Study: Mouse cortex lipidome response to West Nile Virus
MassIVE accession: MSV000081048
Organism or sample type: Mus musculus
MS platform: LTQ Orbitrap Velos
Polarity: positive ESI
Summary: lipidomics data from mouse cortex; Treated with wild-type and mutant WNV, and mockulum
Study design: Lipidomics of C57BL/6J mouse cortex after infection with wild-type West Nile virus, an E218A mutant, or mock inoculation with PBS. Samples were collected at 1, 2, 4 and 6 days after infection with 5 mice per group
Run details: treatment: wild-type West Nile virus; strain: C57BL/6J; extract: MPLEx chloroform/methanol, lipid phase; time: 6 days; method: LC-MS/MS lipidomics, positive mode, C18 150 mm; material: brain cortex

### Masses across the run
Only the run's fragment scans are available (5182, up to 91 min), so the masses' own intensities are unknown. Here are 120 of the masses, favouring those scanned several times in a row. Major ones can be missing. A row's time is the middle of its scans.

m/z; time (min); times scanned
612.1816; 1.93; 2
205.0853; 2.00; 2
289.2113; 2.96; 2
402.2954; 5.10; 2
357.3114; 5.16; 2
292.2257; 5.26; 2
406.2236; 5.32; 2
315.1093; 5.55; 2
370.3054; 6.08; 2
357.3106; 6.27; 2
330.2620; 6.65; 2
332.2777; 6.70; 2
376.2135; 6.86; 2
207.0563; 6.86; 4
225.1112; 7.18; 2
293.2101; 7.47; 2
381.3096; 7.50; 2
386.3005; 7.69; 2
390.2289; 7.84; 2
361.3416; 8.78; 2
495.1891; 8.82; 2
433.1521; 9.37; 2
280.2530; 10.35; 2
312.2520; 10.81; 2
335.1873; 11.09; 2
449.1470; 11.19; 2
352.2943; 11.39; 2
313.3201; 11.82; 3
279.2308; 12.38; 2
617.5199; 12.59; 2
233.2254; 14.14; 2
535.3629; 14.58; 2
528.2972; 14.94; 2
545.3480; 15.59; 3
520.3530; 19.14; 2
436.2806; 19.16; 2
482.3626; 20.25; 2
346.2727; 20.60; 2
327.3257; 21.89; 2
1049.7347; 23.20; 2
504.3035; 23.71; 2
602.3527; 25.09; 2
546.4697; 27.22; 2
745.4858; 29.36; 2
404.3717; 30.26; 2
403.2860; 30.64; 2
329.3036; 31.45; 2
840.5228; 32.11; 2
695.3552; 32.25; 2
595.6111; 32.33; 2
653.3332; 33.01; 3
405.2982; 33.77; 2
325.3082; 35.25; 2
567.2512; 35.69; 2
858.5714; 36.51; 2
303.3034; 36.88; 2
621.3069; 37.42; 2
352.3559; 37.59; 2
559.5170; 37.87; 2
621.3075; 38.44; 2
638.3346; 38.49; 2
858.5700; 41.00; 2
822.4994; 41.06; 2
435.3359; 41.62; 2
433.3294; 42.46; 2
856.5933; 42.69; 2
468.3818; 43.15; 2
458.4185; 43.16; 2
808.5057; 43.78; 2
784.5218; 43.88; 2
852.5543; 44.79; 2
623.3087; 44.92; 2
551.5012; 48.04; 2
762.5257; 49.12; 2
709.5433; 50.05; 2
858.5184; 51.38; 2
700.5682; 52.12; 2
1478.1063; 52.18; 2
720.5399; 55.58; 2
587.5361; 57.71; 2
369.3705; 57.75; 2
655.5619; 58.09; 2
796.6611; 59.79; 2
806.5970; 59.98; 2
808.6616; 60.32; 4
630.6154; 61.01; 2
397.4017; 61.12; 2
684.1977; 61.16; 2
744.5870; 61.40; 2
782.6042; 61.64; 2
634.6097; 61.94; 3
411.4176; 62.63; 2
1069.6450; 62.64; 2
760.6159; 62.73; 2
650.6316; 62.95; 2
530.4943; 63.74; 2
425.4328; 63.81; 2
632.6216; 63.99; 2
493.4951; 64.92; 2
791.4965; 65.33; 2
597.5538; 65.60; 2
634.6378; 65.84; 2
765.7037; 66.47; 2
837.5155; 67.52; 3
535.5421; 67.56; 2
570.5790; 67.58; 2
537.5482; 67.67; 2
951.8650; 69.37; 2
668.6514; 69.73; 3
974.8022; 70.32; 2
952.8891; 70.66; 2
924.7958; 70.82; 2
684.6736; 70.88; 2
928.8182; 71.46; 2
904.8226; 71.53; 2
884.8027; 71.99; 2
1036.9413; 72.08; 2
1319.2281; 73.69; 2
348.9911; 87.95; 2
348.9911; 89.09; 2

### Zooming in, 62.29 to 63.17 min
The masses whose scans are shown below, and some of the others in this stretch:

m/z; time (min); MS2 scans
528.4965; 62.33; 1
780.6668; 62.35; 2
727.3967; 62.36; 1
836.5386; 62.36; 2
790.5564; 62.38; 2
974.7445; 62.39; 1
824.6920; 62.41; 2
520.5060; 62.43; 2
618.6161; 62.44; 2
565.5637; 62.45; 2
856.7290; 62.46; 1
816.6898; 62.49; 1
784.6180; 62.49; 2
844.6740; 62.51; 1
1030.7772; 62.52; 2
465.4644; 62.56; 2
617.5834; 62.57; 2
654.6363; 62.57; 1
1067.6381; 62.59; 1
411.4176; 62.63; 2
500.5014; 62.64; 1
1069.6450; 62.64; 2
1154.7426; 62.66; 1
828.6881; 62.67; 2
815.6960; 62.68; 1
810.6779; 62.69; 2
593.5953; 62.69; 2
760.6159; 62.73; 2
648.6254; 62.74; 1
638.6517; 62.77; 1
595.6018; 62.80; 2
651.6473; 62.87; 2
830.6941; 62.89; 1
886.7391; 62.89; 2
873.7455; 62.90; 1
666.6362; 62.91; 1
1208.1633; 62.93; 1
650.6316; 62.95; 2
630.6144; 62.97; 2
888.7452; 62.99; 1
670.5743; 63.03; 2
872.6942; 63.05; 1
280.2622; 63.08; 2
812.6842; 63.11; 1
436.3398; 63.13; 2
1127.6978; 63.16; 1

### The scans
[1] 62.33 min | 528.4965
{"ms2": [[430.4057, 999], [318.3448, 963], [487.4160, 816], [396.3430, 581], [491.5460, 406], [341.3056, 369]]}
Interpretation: Best ion formula, uncertain: C32H66NO4+.

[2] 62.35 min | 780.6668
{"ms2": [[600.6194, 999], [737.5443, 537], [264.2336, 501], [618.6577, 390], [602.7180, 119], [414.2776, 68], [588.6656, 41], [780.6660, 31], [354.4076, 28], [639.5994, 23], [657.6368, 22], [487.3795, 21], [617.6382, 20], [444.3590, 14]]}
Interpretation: Ion formula C47H90NO7+; adduct and structure open. A better scan would help confirm this.

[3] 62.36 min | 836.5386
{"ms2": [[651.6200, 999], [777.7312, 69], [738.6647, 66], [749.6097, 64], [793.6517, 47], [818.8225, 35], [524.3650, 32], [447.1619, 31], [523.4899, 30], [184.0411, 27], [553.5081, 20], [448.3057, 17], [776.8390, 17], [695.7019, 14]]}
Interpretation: Ion formula C46H79NO10P+; adduct and structure open. A better scan would help confirm this.

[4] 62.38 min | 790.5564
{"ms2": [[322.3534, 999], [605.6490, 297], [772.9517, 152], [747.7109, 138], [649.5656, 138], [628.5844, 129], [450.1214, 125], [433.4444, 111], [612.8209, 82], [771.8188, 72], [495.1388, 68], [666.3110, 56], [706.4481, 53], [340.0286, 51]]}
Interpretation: Best ion formula, uncertain: C42H81NO10P+.

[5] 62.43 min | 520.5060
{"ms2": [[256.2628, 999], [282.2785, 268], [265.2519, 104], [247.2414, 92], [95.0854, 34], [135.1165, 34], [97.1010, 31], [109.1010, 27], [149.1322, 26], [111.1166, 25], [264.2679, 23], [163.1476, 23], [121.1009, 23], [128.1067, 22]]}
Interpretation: Tentatively N-hexadecanoyloctadec-9-enamide, CCCCCCCCC=CCCCCCCCC(=O)NC(=O)CCCCCCCCCCCCCCC or a related isomer (C34H65NO2, [M+H]+). Likely class: Fatty Acyls.
Annotated peaks:
- m/z 282.2785 C18H36NO+
- m/z 265.2519 C18H33O+
- m/z 256.2628 C16H34NO+
- m/z 247.2414 C18H31+

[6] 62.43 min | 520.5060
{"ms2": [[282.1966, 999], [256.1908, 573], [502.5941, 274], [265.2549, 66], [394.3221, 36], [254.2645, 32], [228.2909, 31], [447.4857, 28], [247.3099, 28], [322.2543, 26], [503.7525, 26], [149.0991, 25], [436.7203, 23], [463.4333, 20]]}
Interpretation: Ion formula C34H66NO2+; adduct and structure open. A better scan would help confirm this.

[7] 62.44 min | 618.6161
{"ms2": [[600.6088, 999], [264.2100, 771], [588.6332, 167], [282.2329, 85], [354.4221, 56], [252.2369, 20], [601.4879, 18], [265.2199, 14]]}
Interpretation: Best ion formula, uncertain: C41H80NO2+.
Annotated peaks:
- m/z 600.6088 C41H78NO+ loss of H2O

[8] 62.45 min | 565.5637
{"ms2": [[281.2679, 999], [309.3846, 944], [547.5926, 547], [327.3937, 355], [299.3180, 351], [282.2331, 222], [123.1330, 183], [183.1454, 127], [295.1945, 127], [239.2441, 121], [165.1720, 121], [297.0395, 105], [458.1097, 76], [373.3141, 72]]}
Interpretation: Ion formula C36H73N2O2+; adduct and structure open. A better scan would help confirm this.

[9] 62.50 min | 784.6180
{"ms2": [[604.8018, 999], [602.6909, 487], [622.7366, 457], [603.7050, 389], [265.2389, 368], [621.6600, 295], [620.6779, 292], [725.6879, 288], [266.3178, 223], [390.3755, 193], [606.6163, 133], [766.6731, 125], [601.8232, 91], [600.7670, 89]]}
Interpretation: Best ion formula, uncertain: C45H87NO7P+. Much of the strong signal is not assigned to this ion.

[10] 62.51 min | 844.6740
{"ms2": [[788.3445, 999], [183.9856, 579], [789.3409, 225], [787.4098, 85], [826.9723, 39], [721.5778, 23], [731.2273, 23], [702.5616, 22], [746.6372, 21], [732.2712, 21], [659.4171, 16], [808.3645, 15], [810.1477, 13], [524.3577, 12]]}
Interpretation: Ion formula C48H95NO8P+; adduct and structure open. A better scan would help confirm this. Much of the strong signal is not assigned to this ion.

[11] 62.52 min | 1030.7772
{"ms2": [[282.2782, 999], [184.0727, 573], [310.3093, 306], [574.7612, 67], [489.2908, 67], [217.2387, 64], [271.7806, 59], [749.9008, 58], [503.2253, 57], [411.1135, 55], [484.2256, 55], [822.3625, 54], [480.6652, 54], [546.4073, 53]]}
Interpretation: Likely formula C61H108NO9P ([M+H]+, ion C61H109NO9P+).
Annotated peaks:
- m/z 310.3093 C20H40NO+
- m/z 282.2782 C18H36NO+
- m/z 184.0727 C5H15NO4P+
Candidates for C61H108NO9P [M+H]+, with the chance of each:
- CCC=CCC=CCC=CCC=CCC=CCC=CCCC(=O)OC(COC(=O)CCCCCCCCCCCCCCCCC)COP(=O)(O)OCCNC(=O)CCCCCCCCCCCCCCC (0.05)
- CCCCCC=CCC=CCC=CCC=CCC=CCCC(=O)OC(COC(=O)CCCCC=CCCCCCCCCCCC)COP(=O)(O)OCCNC(=O)CCCCCCCCCCCCCCC (0.04)
- CCC=CCC=CCC=CCC=CCC=CCC=CCCC(=O)OCC(COP(=O)(O)OCCNC(=O)CCCCCCCCCCCCCCC)OC(=O)CCCCCCCCCCCCCCCCC (0.04)
- CCCCCC=CCC=CCC=CCC=CCC=CCCC(=O)OCC(COP(=O)(O)OCCNC(=O)CCCCCCCCCCCCCCC)OC(=O)CCCCCCCC=CCCCCCCCC (0.03)
- CCCCCC=CCC=CCC=CCC=CCC=CCCC(=O)OC(COC(=O)CCCCCCCCCC=CCCCCCC)COP(=O)(O)OCCNC(=O)CCCCCCCCCCCCCCC (0.03)
- something else (0.81)

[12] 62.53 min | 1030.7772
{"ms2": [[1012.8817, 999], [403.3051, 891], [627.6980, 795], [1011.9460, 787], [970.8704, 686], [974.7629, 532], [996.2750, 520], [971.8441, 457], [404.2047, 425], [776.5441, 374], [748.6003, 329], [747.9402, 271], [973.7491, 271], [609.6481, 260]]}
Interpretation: Best ion formula, uncertain: C61H109NO9P+. A better scan would help confirm this.

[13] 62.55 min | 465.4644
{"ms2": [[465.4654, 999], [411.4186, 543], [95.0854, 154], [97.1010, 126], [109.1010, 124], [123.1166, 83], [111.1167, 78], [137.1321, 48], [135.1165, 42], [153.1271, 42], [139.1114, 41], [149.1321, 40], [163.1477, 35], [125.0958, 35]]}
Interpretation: Best ion formula, uncertain: C31H61O2+. Another ion of the same compound would help confirm this.
Annotated peaks:
- m/z 465.4654 C31H61O2+ (precursor)
- m/z 411.4186 C27H55O2+ loss of C4H6
- m/z 163.1477 C12H19+
- m/z 153.1271 C10H17O+
- m/z 149.1321 C11H17+
- m/z 139.1114 C9H15O+
- m/z 137.1321 C10H17+
- m/z 135.1165 C10H15+
- m/z 125.0958 C8H13O+
- m/z 123.1166 C9H15+
- m/z 111.1167 C8H15+
- m/z 109.1010 C8H13+
- m/z 97.1010 C7H13+
- m/z 95.0854 C7H11+

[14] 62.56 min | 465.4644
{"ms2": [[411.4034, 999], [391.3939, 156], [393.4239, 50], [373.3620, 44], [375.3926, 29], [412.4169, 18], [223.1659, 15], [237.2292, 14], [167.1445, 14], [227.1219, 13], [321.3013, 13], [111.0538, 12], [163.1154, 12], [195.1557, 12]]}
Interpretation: Best ion formula, uncertain: C31H61O2+. Another ion of the same compound would help confirm this. Much of the strong signal is not assigned to this ion.

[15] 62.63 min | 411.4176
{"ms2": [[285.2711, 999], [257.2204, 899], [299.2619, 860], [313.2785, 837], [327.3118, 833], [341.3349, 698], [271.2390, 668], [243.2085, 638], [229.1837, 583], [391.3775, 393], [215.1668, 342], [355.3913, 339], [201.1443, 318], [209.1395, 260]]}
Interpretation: Best ion formula, uncertain: C27H55O2+. A better scan would help confirm this. Much of the strong signal is not assigned to this ion.

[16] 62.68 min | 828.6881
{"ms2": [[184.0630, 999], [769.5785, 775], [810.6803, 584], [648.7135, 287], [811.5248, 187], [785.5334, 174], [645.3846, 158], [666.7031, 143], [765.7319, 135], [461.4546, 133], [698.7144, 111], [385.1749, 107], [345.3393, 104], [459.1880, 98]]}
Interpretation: Best ion formula, uncertain: C48H94NO9+.

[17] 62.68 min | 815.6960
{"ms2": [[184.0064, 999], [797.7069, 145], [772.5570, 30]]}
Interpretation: Best ion formula, uncertain: C47H96N2O6P+.

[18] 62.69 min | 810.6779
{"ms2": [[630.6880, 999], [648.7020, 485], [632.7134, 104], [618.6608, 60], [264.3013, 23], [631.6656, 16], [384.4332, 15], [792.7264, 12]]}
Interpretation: Likely formula C48H91NO8 ([M+H]+, ion C48H92NO8+). Likely class: Sphingolipids. A better scan would help confirm this.
Annotated peaks:
- m/z 648.7020 C44H90NO+ loss of C4H2O7
- m/z 630.6880 C44H88N+ loss of C4H4O8

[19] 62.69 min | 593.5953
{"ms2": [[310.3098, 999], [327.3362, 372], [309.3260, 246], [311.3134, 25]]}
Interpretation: [M+H]+ of C38H76N2O2; probably CCCCCCCCCCCCCCCCCC(=O)NCCNC(=O)CCCCCCCCCCCCCCCCC or a near isomer.
Annotated peaks:
- m/z 327.3362 C20H43N2O+
- m/z 310.3098 C20H40NO+
- m/z 309.3260 C20H41N2+

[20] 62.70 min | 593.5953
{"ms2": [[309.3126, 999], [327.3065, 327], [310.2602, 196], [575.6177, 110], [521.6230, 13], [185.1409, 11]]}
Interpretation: Ion formula C38H77N2O2+; adduct and structure open. A better scan would help confirm this.

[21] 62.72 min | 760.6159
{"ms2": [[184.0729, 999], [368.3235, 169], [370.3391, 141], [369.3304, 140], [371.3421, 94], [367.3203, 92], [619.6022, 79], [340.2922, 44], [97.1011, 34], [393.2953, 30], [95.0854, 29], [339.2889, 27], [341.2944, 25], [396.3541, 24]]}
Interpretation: Best ion formula, uncertain: C43H87NO7P+. Likely class: Glycerophospholipids.
Annotated peaks:
- m/z 619.6022 C41H79O3+ loss of C2H8NO4P
- m/z 367.3203 C23H43O3+
- m/z 184.0729 C5H15NO4P+

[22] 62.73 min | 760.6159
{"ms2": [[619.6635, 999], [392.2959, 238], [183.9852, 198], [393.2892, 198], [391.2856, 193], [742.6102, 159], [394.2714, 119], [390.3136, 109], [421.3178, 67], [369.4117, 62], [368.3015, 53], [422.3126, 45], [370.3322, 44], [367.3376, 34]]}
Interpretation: Best ion formula, uncertain: C43H87NO7P+. A better scan would help confirm this.
Annotated peaks:
- m/z 742.6102 C43H85NO6P+ loss of H2O
- m/z 370.3322 C22H44NO3+

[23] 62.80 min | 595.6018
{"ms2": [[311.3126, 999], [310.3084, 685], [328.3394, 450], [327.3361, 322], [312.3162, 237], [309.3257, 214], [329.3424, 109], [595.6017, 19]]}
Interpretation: Best ion formula, uncertain: C38H77N2O2+. What was isolated is the M+2 isotope of that ion.

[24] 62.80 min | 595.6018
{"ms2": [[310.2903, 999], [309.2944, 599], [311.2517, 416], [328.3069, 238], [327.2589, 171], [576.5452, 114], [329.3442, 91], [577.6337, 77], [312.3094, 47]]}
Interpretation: Best ion formula, uncertain: C38H77N2O2+. What was isolated is the M+2 isotope of that ion.

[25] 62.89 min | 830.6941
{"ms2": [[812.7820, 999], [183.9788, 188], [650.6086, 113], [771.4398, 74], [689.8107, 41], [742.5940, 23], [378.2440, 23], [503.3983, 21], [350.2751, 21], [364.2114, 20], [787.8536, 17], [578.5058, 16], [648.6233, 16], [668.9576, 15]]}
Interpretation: Best ion formula, uncertain: C48H97NO7P+. A better scan would help confirm this. Much of the strong signal is not assigned to this ion.

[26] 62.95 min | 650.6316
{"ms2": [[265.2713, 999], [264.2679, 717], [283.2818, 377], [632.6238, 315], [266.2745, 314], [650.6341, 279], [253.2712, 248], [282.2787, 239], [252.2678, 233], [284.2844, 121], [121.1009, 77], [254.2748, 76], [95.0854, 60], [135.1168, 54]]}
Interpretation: Likely inorganic or metal-containing ion. A better scan would help confirm this.

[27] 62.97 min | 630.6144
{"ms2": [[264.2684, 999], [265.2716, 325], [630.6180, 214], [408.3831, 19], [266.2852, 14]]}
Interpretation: Likely formula C42H81NO3 ([M+H-H2O]+, ion C42H80NO2+). Likely class: Sphingolipids.
Annotated peaks:
- m/z 630.6180 C42H80NO2+ (precursor)
- m/z 264.2684 C18H34N+

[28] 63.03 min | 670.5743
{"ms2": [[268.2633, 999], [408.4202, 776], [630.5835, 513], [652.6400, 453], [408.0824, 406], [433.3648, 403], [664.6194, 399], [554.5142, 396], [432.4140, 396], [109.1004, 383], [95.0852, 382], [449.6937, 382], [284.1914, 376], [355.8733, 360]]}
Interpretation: Best ion formula, uncertain: C43H76NO4+.
Annotated peaks:
- m/z 554.5142 C34H68NO4+ loss of C9H8
- m/z 433.3648 C28H49O3+
- m/z 408.4202 C27H54NO+
- m/z 268.2633 C17H34NO+
- m/z 109.1004 C8H13+
- m/z 95.0852 C7H11+

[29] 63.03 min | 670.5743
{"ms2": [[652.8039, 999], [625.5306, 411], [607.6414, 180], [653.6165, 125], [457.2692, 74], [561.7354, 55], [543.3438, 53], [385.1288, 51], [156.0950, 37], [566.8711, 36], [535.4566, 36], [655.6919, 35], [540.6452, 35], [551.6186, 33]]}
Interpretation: Likely inorganic or metal-containing ion.

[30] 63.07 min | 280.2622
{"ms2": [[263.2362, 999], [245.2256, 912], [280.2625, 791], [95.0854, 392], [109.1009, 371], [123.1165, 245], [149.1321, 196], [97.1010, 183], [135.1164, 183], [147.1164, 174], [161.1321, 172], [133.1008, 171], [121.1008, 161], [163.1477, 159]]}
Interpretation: Likely formula C18H33NO ([M+H]+, ion C18H34NO+). Likely class: Fatty Acyls.
Annotated peaks:
- m/z 280.2625 C18H34NO+ (precursor)
- m/z 263.2362 C18H31O+ loss of NH3
- m/z 245.2256 C18H29+ loss of H2O + NH3
- m/z 163.1477 C12H19+ loss of C6H15NO
- m/z 149.1321 C11H17+ loss of C7H17NO
- m/z 147.1164 C11H15+
- m/z 135.1164 C10H15+ loss of C8H19NO
- m/z 133.1008 C10H13+
- m/z 123.1165 C9H15+ loss of C9H19NO
- m/z 121.1008 C9H13+ loss of C9H21NO
- m/z 109.1009 C8H13+ loss of C10H21NO
- m/z 97.1010 C7H13+ loss of C11H21NO
- m/z 95.0854 C7H11+ loss of C11H23NO

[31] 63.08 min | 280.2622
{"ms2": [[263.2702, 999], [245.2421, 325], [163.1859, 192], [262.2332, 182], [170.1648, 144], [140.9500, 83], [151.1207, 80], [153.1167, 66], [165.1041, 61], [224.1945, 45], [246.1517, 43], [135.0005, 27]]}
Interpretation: Ion formula C18H34NO+; adduct and structure open. A better scan would help confirm this. Much of the strong signal is not assigned to this ion.

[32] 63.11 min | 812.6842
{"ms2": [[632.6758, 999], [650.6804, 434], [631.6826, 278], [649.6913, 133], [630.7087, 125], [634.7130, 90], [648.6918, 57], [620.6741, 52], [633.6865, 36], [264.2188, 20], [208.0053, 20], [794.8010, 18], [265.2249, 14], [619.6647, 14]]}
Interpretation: Best ion formula, uncertain: C48H92NO8+. What was isolated is the M+2 isotope of that ion.

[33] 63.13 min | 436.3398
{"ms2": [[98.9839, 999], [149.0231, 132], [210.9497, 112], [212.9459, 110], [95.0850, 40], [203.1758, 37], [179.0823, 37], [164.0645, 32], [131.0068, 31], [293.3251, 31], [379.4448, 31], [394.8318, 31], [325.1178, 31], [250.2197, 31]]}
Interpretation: Best ion formula, uncertain: C26H46NO4+. Much of the strong signal is not assigned to this ion.

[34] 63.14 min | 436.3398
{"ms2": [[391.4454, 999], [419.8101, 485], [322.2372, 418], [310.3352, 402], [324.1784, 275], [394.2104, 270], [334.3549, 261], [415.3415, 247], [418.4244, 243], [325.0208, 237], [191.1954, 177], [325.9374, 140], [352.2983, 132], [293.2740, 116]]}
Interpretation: Best ion formula, uncertain: C26H46NO4+. A better scan would help confirm this.

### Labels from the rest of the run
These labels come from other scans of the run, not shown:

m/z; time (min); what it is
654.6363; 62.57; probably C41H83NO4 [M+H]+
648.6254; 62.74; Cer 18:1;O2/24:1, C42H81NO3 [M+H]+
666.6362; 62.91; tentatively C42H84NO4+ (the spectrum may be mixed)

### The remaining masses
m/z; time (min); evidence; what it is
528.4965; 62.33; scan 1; tentatively C32H66NO4+
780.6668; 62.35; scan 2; probably C47H90NO7+
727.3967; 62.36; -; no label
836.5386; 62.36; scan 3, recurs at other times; probably C46H79NO10P+ (perhaps background, or a peak's tail)
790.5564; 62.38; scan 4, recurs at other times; tentatively C42H81NO10P+ (perhaps background, or a peak's tail)
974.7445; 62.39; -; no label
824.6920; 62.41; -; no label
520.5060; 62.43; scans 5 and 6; tentatively N-hexadecanoyloctadec-9-enamide or an isomer, C34H65NO2 [M+H]+, usually a lab contaminant
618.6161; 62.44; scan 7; tentatively C41H80NO2+
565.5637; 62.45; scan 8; probably C36H73N2O2+
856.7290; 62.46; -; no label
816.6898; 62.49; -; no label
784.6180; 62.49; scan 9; tentatively C45H87NO7P+ (the spectrum may be mixed)
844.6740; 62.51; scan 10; probably C48H95NO8P+ (the spectrum may be mixed)
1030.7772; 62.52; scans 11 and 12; probably C61H108NO9P [M+H]+
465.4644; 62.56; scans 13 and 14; tentatively C31H61O2+
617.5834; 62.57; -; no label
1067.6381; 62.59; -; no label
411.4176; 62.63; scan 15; tentatively C27H55O2+ (the spectrum may be mixed)
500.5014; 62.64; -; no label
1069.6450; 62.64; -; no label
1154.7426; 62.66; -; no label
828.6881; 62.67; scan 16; tentatively C48H94NO9+
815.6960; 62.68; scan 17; tentatively C47H96N2O6P+
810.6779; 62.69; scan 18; probably C48H91NO8 [M+H]+
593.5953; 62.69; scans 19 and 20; likely CCCCCCCCCCCCCCCCCC(=O)NCCNC(=O)CCCCCCCCCCCCCCCCC or an isomer, C38H76N2O2 [M+H]+, usually a lab contaminant
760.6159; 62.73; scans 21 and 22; tentatively C43H87NO7P+
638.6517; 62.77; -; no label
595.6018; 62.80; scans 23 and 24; perhaps an isotope peak of C38H77N2O2+
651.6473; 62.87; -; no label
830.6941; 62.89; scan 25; tentatively C48H97NO7P+ (the spectrum may be mixed)
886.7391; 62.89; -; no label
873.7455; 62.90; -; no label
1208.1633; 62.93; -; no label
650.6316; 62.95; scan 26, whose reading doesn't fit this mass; no label
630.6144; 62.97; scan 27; probably C42H81NO3 [M+H-H2O]+
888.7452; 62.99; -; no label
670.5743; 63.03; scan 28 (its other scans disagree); tentatively C43H76NO4+
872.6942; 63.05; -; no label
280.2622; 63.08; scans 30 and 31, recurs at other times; probably C18H33NO [M+H]+ (perhaps background, or a peak's tail)
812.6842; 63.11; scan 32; perhaps an isotope peak of C48H92NO8+
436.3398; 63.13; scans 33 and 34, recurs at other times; tentatively C26H46NO4+ (the spectrum may be mixed) (perhaps background, or a peak's tail)
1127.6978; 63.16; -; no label